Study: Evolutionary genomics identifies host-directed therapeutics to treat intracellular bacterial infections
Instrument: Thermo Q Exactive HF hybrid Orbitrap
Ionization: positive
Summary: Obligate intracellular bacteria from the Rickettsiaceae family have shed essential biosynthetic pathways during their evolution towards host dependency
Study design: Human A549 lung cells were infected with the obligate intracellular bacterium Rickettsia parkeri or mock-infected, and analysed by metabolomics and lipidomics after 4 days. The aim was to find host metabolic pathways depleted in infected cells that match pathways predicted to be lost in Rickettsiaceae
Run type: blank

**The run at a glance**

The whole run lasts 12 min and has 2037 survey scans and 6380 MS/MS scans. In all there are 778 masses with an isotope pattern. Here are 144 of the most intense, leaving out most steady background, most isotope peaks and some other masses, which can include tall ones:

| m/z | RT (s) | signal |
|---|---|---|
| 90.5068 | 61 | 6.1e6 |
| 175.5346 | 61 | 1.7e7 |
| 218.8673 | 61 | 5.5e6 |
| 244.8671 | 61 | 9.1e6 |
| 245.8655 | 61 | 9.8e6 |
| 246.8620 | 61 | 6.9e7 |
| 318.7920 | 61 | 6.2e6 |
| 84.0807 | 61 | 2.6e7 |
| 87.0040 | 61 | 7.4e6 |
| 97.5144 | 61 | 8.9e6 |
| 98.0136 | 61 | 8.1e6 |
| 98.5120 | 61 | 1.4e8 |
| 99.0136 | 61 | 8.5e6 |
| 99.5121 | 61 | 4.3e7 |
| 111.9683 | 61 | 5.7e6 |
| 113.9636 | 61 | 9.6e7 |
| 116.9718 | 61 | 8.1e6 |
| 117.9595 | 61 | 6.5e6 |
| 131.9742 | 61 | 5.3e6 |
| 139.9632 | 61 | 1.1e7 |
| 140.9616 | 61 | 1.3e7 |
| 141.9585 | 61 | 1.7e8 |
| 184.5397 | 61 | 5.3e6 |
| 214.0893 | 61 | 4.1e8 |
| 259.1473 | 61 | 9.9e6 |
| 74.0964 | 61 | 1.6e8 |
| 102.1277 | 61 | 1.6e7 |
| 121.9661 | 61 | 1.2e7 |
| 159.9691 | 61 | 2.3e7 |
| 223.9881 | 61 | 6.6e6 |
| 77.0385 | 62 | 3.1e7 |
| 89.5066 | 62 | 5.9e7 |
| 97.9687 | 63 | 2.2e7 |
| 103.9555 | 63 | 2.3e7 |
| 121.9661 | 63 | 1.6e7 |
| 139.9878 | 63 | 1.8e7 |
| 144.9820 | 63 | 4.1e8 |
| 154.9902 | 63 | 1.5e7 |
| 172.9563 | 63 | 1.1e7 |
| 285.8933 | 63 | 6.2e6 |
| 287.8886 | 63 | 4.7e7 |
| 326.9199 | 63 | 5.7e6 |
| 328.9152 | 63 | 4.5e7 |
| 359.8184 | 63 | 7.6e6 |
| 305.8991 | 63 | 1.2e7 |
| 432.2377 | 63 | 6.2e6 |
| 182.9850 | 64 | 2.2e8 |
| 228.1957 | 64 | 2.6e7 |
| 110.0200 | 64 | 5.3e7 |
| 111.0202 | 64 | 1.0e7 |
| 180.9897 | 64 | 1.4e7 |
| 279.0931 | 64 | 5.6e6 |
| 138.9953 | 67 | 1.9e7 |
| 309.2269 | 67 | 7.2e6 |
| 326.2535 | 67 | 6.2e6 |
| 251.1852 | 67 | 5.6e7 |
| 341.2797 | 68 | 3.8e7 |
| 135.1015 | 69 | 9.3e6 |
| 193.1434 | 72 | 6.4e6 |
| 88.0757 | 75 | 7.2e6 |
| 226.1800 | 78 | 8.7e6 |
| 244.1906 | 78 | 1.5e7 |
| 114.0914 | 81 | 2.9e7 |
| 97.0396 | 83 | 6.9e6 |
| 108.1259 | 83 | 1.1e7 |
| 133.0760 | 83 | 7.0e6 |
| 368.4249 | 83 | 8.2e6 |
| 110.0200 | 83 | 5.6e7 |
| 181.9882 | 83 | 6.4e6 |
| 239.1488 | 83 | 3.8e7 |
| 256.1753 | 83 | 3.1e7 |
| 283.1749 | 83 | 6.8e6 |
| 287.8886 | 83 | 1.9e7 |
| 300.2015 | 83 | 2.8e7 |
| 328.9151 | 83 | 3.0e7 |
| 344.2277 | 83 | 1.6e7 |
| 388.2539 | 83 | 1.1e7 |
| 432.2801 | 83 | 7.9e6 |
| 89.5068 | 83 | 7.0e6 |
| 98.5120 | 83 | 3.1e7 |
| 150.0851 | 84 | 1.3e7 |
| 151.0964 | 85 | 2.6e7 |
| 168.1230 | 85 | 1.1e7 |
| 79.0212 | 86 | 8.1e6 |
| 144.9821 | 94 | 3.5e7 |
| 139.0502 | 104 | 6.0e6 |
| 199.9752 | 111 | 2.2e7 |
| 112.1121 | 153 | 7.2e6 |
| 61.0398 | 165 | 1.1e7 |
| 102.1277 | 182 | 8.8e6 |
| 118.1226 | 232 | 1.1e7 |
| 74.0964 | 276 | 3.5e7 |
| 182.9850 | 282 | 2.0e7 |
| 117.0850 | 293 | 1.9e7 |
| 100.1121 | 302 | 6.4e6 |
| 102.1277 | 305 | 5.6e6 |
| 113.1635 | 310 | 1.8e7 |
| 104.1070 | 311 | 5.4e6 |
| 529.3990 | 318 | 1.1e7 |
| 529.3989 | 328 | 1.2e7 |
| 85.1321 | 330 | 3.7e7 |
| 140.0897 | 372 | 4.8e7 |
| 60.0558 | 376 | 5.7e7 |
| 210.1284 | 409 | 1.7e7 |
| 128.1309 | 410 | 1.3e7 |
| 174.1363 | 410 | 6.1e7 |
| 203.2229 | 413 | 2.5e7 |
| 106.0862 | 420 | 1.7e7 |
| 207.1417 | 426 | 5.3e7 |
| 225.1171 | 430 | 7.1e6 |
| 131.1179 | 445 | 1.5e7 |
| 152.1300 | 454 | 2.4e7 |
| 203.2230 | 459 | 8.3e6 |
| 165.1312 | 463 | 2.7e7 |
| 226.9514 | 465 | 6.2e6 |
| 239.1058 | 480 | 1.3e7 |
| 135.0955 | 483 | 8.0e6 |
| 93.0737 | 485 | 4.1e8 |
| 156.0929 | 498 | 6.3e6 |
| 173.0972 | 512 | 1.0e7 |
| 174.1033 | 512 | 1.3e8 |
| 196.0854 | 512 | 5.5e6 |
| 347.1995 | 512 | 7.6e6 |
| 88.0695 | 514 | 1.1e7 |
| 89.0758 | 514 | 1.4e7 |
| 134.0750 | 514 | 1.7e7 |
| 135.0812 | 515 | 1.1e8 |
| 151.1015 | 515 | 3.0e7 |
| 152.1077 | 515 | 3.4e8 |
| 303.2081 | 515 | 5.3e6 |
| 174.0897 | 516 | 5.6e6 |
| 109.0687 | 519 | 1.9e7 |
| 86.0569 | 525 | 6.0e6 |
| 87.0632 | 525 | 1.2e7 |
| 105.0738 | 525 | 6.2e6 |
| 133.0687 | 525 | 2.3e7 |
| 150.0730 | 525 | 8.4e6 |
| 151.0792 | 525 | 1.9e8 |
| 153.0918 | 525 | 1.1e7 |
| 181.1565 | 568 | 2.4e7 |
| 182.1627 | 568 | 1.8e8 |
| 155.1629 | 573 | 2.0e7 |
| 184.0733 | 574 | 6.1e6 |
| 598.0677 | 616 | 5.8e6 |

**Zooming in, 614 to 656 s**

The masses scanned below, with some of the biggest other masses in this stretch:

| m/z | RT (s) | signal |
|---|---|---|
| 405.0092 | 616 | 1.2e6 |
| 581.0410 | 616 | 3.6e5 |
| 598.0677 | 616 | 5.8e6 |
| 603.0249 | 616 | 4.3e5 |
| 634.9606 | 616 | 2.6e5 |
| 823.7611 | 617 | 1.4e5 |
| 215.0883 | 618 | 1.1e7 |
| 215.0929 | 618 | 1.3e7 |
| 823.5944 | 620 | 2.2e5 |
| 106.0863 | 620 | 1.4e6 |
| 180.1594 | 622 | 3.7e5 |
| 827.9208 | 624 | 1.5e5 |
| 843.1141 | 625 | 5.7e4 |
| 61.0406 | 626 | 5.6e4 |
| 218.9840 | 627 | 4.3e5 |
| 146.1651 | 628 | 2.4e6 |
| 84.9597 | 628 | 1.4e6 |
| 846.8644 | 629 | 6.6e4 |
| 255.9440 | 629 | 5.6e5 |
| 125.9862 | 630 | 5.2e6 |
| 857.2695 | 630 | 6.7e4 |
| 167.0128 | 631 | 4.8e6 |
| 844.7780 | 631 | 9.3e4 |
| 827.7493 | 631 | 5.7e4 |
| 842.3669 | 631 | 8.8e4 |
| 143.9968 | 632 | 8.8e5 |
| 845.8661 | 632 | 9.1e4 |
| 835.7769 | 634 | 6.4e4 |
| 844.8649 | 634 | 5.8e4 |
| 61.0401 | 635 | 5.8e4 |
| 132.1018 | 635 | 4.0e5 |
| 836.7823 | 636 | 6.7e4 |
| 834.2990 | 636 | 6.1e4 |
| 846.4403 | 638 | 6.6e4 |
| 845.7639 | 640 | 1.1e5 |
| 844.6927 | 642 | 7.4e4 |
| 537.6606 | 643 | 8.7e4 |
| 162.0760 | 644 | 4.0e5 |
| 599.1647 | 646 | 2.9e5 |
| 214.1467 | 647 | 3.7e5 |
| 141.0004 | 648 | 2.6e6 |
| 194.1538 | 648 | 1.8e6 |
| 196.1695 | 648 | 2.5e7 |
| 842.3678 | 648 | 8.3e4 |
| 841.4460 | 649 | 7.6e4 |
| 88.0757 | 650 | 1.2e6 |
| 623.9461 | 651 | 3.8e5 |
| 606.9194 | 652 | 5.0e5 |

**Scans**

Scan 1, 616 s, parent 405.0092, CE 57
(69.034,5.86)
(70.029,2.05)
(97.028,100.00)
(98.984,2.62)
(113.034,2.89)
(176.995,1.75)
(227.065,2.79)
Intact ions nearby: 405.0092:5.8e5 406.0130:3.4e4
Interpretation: [M+H]+, C9H14N2O12P2, O=c1ccn(C2OC(COP(=O)(O)OP(=O)(O)O)C(O)C2O)c(=O)[nH]1, Uridine 5'-diphosphate [level 2]. Class: Nucleosides, nucleotides, and analogues / Pyrimidine nucleotides.
Annotated peaks: 176.995 C5H6O5P+; 113.034 C4H5N2O2+ (*n1ccc(=O)[nH]c1=O); 98.984 H4O4P+; 97.028 C5H5O2+; 69.034 C4H5O+

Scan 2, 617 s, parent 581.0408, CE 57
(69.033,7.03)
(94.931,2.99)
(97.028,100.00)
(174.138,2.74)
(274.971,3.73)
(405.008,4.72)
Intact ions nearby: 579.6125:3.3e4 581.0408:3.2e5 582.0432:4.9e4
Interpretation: Likely Uridine 5'-diphosphoglucuronic acid, O=C(O)C1OC(OP(=O)(O)OP(=O)(O)OCC2OC(n3ccc(=O)[nH]c3=O)C(O)C2O)C(O)C(O)C1O or a close isomer (C15H22N2O18P2, [M+H]+). Confidence 0.76. Likely class: Pyrimidine nucleotides.
Annotated peaks: 97.028 C5H5O2+; 69.033 C4H5O+

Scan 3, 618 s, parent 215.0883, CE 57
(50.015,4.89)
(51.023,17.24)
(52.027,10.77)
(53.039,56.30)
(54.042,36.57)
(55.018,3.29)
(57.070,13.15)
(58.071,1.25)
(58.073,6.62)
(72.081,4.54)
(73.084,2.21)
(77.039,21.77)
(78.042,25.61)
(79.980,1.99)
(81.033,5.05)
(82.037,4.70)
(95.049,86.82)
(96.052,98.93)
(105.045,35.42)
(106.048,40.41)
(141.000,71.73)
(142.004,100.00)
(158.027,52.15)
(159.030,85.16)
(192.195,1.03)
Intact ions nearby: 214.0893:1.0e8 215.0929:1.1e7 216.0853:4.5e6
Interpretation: Fragments with one fitting formula: 77.039 C6H5+, 57.070 C4H9+, 53.039 C4H5+, 51.023 C4H3+. The spectrum may be mixed.

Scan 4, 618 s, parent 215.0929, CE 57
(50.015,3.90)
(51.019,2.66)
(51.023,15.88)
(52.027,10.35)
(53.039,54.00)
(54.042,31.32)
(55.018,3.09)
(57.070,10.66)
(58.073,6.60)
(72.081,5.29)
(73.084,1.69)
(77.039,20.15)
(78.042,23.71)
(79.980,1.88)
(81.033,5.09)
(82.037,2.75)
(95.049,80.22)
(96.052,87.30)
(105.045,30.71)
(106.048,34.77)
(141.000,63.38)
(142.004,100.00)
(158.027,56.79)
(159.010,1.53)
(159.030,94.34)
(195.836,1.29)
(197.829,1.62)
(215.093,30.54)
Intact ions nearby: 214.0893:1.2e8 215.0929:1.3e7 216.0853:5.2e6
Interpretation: Precursor loses C4H8 to 159.030. Fragments with one fitting formula: 105.045 C6H5N2+, 95.049 C6H7O+, 81.033 C5H5O+, 77.039 C6H5+, 72.081 C4H10N+, 57.070 C4H9+, 53.039 C4H5+, 51.023 C4H3+.

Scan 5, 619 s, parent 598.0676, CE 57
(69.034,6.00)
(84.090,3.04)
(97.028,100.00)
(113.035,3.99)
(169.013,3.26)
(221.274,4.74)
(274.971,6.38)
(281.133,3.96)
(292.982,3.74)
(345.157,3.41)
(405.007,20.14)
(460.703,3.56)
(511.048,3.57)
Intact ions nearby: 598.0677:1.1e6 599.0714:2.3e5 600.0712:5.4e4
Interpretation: Appears at about the same time as scan 2, and together they fit one molecule, C15H22N2O18P2, as [M+H]+ there and [M+NH4]+ here. The ion is then C15H26N3O18P2+.
Annotated peaks: 405.007 C10H14O15P+; 274.971 C5H9O9P2+; 97.028 C5H5O2+; 69.034 C4H5O+

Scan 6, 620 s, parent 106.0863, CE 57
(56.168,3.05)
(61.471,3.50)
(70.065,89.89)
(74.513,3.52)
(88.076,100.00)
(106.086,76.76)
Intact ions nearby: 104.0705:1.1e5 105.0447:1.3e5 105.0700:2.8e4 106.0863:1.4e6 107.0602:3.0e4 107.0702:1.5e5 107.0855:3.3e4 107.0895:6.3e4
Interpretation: [M+H]+ of C4H11NO2, probably Diethanolamine, OCCNCCO. Confidence 0.87. Likely class: Organonitrogen compounds.
Annotated peaks: 106.086 C4H12NO2+ (precursor); 88.076 C4H10NO+ (H2O lost); 70.065 C4H8N+ (2 H2O lost)
Candidates for C4H11NO2 [M+H]+, with the chance of each: Diethanolamine, OCCNCCO (87%); not listed (13%)

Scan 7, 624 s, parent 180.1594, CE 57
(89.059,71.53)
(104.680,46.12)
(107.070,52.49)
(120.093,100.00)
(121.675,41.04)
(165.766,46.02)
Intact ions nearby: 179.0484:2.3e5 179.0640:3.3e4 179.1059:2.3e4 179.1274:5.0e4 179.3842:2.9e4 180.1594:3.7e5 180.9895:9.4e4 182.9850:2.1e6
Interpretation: Tentative composition C8H22NO3+. Some main peaks are unassigned, so the spectrum may be mixed.

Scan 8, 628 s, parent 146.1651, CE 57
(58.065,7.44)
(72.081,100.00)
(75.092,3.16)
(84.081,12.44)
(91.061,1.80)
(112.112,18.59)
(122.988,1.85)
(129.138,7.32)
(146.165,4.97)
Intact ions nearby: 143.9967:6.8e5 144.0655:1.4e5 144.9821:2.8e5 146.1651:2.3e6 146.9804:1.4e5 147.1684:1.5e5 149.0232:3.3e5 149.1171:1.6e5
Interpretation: Neutral formula C7H19N3 ([M+H]+); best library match spermidine, SMILES NCCCCNCCCN. Compound class: Organonitrogen compounds.
Annotated peaks: 146.165 C7H20N3+ (precursor); 129.138 C7H17N2+ (NH3 lost); 75.092 C3H11N2+ (C4H9N lost); 72.081 C4H10N+ (*CCCCN); 58.065 C3H8N+ (C4H12N2 lost)

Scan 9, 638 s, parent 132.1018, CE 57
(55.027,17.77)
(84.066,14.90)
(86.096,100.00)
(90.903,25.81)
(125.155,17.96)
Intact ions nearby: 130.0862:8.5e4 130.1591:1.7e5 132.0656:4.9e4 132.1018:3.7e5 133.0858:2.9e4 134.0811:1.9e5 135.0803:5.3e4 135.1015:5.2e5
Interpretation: Likely formula C6H13NO2 ([M+H]+, ion C6H14NO2+). Confidence 0.91. Likely class: Carboxylic acids and derivatives.
Annotated peaks: 86.096 C5H12N+ (CH2O2 lost)
Candidates for C6H13NO2 [M+H]+, with the chance of each: Isoleucine, CCC(C)C(N)C(=O)O (27%); Leucine, CC(C)CC(N)C(=O)O (3%); not listed (70%)

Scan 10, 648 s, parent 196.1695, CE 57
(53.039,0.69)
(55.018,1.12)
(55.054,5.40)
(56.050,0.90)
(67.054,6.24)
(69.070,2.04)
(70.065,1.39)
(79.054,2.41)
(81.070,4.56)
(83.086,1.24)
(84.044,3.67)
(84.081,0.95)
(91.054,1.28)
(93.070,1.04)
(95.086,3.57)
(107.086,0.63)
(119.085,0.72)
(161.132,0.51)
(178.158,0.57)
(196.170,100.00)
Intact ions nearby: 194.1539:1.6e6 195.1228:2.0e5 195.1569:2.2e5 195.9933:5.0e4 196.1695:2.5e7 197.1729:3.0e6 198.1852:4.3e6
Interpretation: Likely formula C12H21NO ([M+H]+, ion C12H22NO+). Confidence 0.75.
Annotated peaks: 196.170 C12H22NO+ (precursor); 178.158 C12H20N+ (H2O lost); 161.132 C12H17+ (H2O + NH3 lost); 119.085 C9H11+; 107.086 C8H11+ (C4H11NO lost); 95.086 C7H11+; 93.070 C7H9+; 91.054 C7H7+; 84.081 C5H10N+; 84.044 C4H6NO+; 83.086 C6H11+; 81.070 C6H9+; 79.054 C6H7+; 70.065 C4H8N+; 69.070 C5H9+; 67.054 C5H7+; 56.050 C3H6N+; 55.054 C4H7+; 55.018 C3H3O+; 53.039 C4H5+
Candidates for C12H21NO [M+H]+, with the chance of each: 5-[(E)-oct-1-enyl]pyrrolidin-2-one, CCCCCCC=CC1CCC(=O)N1 (17%); not listed (83%)

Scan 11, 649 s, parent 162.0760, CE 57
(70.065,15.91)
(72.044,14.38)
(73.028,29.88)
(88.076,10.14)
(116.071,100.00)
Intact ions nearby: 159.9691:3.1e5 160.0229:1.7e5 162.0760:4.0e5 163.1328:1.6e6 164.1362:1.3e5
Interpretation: Likely formula C6H11NO4 ([M+H]+, ion C6H12NO4+). Confidence 0.90. Likely class: Carboxylic acids and derivatives.
Annotated peaks: 116.071 C5H10NO2+ (CH2O2 lost); 88.076 C4H10NO+ (C2H2O3 lost); 73.028 C3H5O2+ (C3H7NO2 lost); 72.044 C3H6NO+ (C3H6O3 lost); 70.065 C4H8N+ (C2H4O4 lost)

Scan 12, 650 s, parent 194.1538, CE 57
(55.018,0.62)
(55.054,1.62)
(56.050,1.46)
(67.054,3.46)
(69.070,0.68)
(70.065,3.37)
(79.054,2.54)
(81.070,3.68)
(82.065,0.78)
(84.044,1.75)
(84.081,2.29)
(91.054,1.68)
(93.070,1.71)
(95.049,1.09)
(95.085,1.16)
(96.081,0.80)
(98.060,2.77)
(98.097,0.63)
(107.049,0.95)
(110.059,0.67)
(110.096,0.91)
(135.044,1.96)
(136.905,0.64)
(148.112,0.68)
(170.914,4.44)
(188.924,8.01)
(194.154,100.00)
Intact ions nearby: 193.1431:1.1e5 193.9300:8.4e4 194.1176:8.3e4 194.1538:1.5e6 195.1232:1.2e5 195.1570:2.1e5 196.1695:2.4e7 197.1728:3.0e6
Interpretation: The ion is C12H20NO+. Confidence 0.99.
Annotated peaks: 194.154 C12H20NO+ (precursor); 148.112 C10H14N+ (C2H6O lost); 110.096 C7H12N+ (C5H8O lost); 107.049 C7H7O+ (C5H13N lost); 98.097 C6H12N+ (C6H8O lost); 98.060 C5H8NO+ (C7H12 lost); 96.081 C6H10N+ (C6H10O lost); 95.085 C7H11+ (C5H9NO lost); 95.049 C6H7O+ (C6H13N lost); 93.070 C7H9+; 91.054 C7H7+; 84.081 C5H10N+; 84.044 C4H6NO+; 82.065 C5H8N+; 81.070 C6H9+; 79.054 C6H7+; 70.065 C4H8N+; 69.070 C5H9+; 67.054 C5H7+; 56.050 C3H6N+; 55.054 C4H7+; 55.018 C3H3O+

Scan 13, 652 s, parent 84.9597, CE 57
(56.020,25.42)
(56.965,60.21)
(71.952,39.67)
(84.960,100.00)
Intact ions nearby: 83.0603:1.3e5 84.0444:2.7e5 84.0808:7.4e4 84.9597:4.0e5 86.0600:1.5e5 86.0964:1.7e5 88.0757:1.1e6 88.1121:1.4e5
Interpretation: Reads as inorganic or metal-containing ion. A better scan would help confirm this. Confidence 0.78.

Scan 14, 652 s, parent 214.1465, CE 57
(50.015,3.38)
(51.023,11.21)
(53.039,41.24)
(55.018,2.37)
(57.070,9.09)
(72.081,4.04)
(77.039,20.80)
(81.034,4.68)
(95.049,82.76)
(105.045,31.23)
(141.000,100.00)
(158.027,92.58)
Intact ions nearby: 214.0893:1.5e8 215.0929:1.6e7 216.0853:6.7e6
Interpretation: Not annotated. The spectrum may be mixed.

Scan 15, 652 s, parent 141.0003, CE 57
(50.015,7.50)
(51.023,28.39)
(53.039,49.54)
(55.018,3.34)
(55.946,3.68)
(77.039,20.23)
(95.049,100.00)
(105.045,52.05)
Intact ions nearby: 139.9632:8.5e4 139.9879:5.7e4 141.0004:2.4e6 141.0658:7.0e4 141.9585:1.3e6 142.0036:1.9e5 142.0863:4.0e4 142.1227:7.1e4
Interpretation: The ion is C6H5O2S+. Possibly formed in the source. Some main peaks are unassigned, so the spectrum may be mixed.

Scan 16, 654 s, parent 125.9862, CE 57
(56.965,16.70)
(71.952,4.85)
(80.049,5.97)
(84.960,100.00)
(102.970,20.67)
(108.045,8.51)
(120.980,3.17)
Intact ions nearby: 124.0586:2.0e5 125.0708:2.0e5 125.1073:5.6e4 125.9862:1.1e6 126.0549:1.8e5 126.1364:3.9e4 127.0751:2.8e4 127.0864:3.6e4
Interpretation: Probably not a sample metabolite as such: calcium adduct ion, CaC3H4NO2+. Confidence 0.65.

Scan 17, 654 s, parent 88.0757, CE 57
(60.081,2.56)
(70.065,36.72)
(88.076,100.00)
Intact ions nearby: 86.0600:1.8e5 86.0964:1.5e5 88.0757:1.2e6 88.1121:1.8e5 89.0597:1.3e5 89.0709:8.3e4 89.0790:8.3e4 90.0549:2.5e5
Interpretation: Likely formula C4H9NO ([M+H]+, ion C4H10NO+). Confidence 0.96.
Annotated peaks: 88.076 C4H10NO+ (precursor); 70.065 C4H8N+ (H2O lost); 60.081 C3H10N+ (CO lost)
Candidates for C4H9NO [M+H]+, with the chance of each: Isobutyramide, CC(C)C(N)=O (5%); 2-(1-Aziridinyl)ethanol, OCCN1CC1 (5%); pyrrolidin-3-ol, OC1CCNC1 (3%); not listed (87%)

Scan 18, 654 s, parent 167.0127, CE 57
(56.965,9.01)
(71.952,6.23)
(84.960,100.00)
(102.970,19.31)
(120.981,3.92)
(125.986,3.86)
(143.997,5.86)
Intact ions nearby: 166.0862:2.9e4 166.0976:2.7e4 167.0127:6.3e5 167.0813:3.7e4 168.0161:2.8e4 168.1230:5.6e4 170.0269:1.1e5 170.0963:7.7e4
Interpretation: Reads as inorganic or metal-containing ion. Confidence 0.80.

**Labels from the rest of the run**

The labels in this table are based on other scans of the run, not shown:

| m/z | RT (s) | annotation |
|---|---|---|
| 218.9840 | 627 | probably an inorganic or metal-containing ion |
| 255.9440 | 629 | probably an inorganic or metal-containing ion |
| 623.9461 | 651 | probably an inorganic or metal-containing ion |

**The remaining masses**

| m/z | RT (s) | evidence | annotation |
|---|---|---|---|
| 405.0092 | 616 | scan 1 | putatively Uridine 5'-diphosphate, C9H14N2O12P2 [M+H]+ |
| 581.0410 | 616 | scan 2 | likely Uridine 5'-diphosphoglucuronic acid or an isomer, C15H22N2O18P2 [M+H]+ |
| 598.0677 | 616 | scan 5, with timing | probably [M+NH4]+ of the molecule that gives 581.0410 (likely Uridine 5'-diphosphoglucuronic acid or an isomer) |
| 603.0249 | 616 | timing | probably [M+Na]+ of the molecule that gives 581.0410 (likely Uridine 5'-diphosphoglucuronic acid or an isomer) |
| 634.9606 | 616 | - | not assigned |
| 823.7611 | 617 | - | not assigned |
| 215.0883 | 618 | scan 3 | not assigned |
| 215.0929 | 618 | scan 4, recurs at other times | not assigned (perhaps background, or a peak's tail) |
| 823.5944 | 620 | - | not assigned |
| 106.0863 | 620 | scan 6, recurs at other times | likely Diethanolamine, C4H11NO2 [M+H]+, usually a lab contaminant (perhaps background, or a peak's tail) |
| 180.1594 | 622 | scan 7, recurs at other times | tentatively C8H22NO3+ (the spectrum may be mixed) (perhaps background, or a peak's tail) |
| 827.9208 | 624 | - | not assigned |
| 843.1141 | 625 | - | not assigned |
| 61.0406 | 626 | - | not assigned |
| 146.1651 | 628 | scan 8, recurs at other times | putatively spermidine, C7H19N3 [M+H]+ (perhaps background, or a peak's tail) |
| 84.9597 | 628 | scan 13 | probably an inorganic or metal-containing ion |
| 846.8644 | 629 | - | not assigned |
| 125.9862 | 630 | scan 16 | probably a calcium adduct ion |
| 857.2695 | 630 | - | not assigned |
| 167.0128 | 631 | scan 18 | probably an inorganic or metal-containing ion |
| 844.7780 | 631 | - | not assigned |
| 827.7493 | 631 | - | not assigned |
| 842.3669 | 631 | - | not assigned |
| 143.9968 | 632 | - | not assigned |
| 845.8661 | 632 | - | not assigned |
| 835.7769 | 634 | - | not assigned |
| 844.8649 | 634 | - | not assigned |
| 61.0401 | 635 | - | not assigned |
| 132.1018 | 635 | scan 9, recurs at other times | probably C6H13NO2 [M+H]+ (perhaps background, or a peak's tail) |
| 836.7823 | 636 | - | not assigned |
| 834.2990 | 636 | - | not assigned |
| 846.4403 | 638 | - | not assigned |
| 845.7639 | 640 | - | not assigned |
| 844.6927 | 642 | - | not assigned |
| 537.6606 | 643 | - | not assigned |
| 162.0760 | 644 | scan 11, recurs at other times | probably C6H11NO4 [M+H]+ (perhaps background, or a peak's tail) |
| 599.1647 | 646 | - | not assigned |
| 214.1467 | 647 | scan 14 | not assigned |
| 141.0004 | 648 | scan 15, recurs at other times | probably C6H5O2S+ (the spectrum may be mixed) (perhaps background, or a peak's tail) |
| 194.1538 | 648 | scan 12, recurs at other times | C12H20NO+ (perhaps background, or a peak's tail) |
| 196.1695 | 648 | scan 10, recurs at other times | probably C12H21NO [M+H]+ (perhaps background, or a peak's tail) |
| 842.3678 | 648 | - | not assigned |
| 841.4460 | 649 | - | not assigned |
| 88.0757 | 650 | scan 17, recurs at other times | probably C4H9NO [M+H]+ (perhaps background, or a peak's tail) |
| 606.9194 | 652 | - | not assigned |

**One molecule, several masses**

- At 616 s, 3 masses probably come from one molecule, likely Uridine 5'-diphosphoglucuronic acid or an isomer (C15H22N2O18P2): 581.0410 [M+H]+, 603.0249 [M+Na]+ and 598.0677 [M+NH4]+.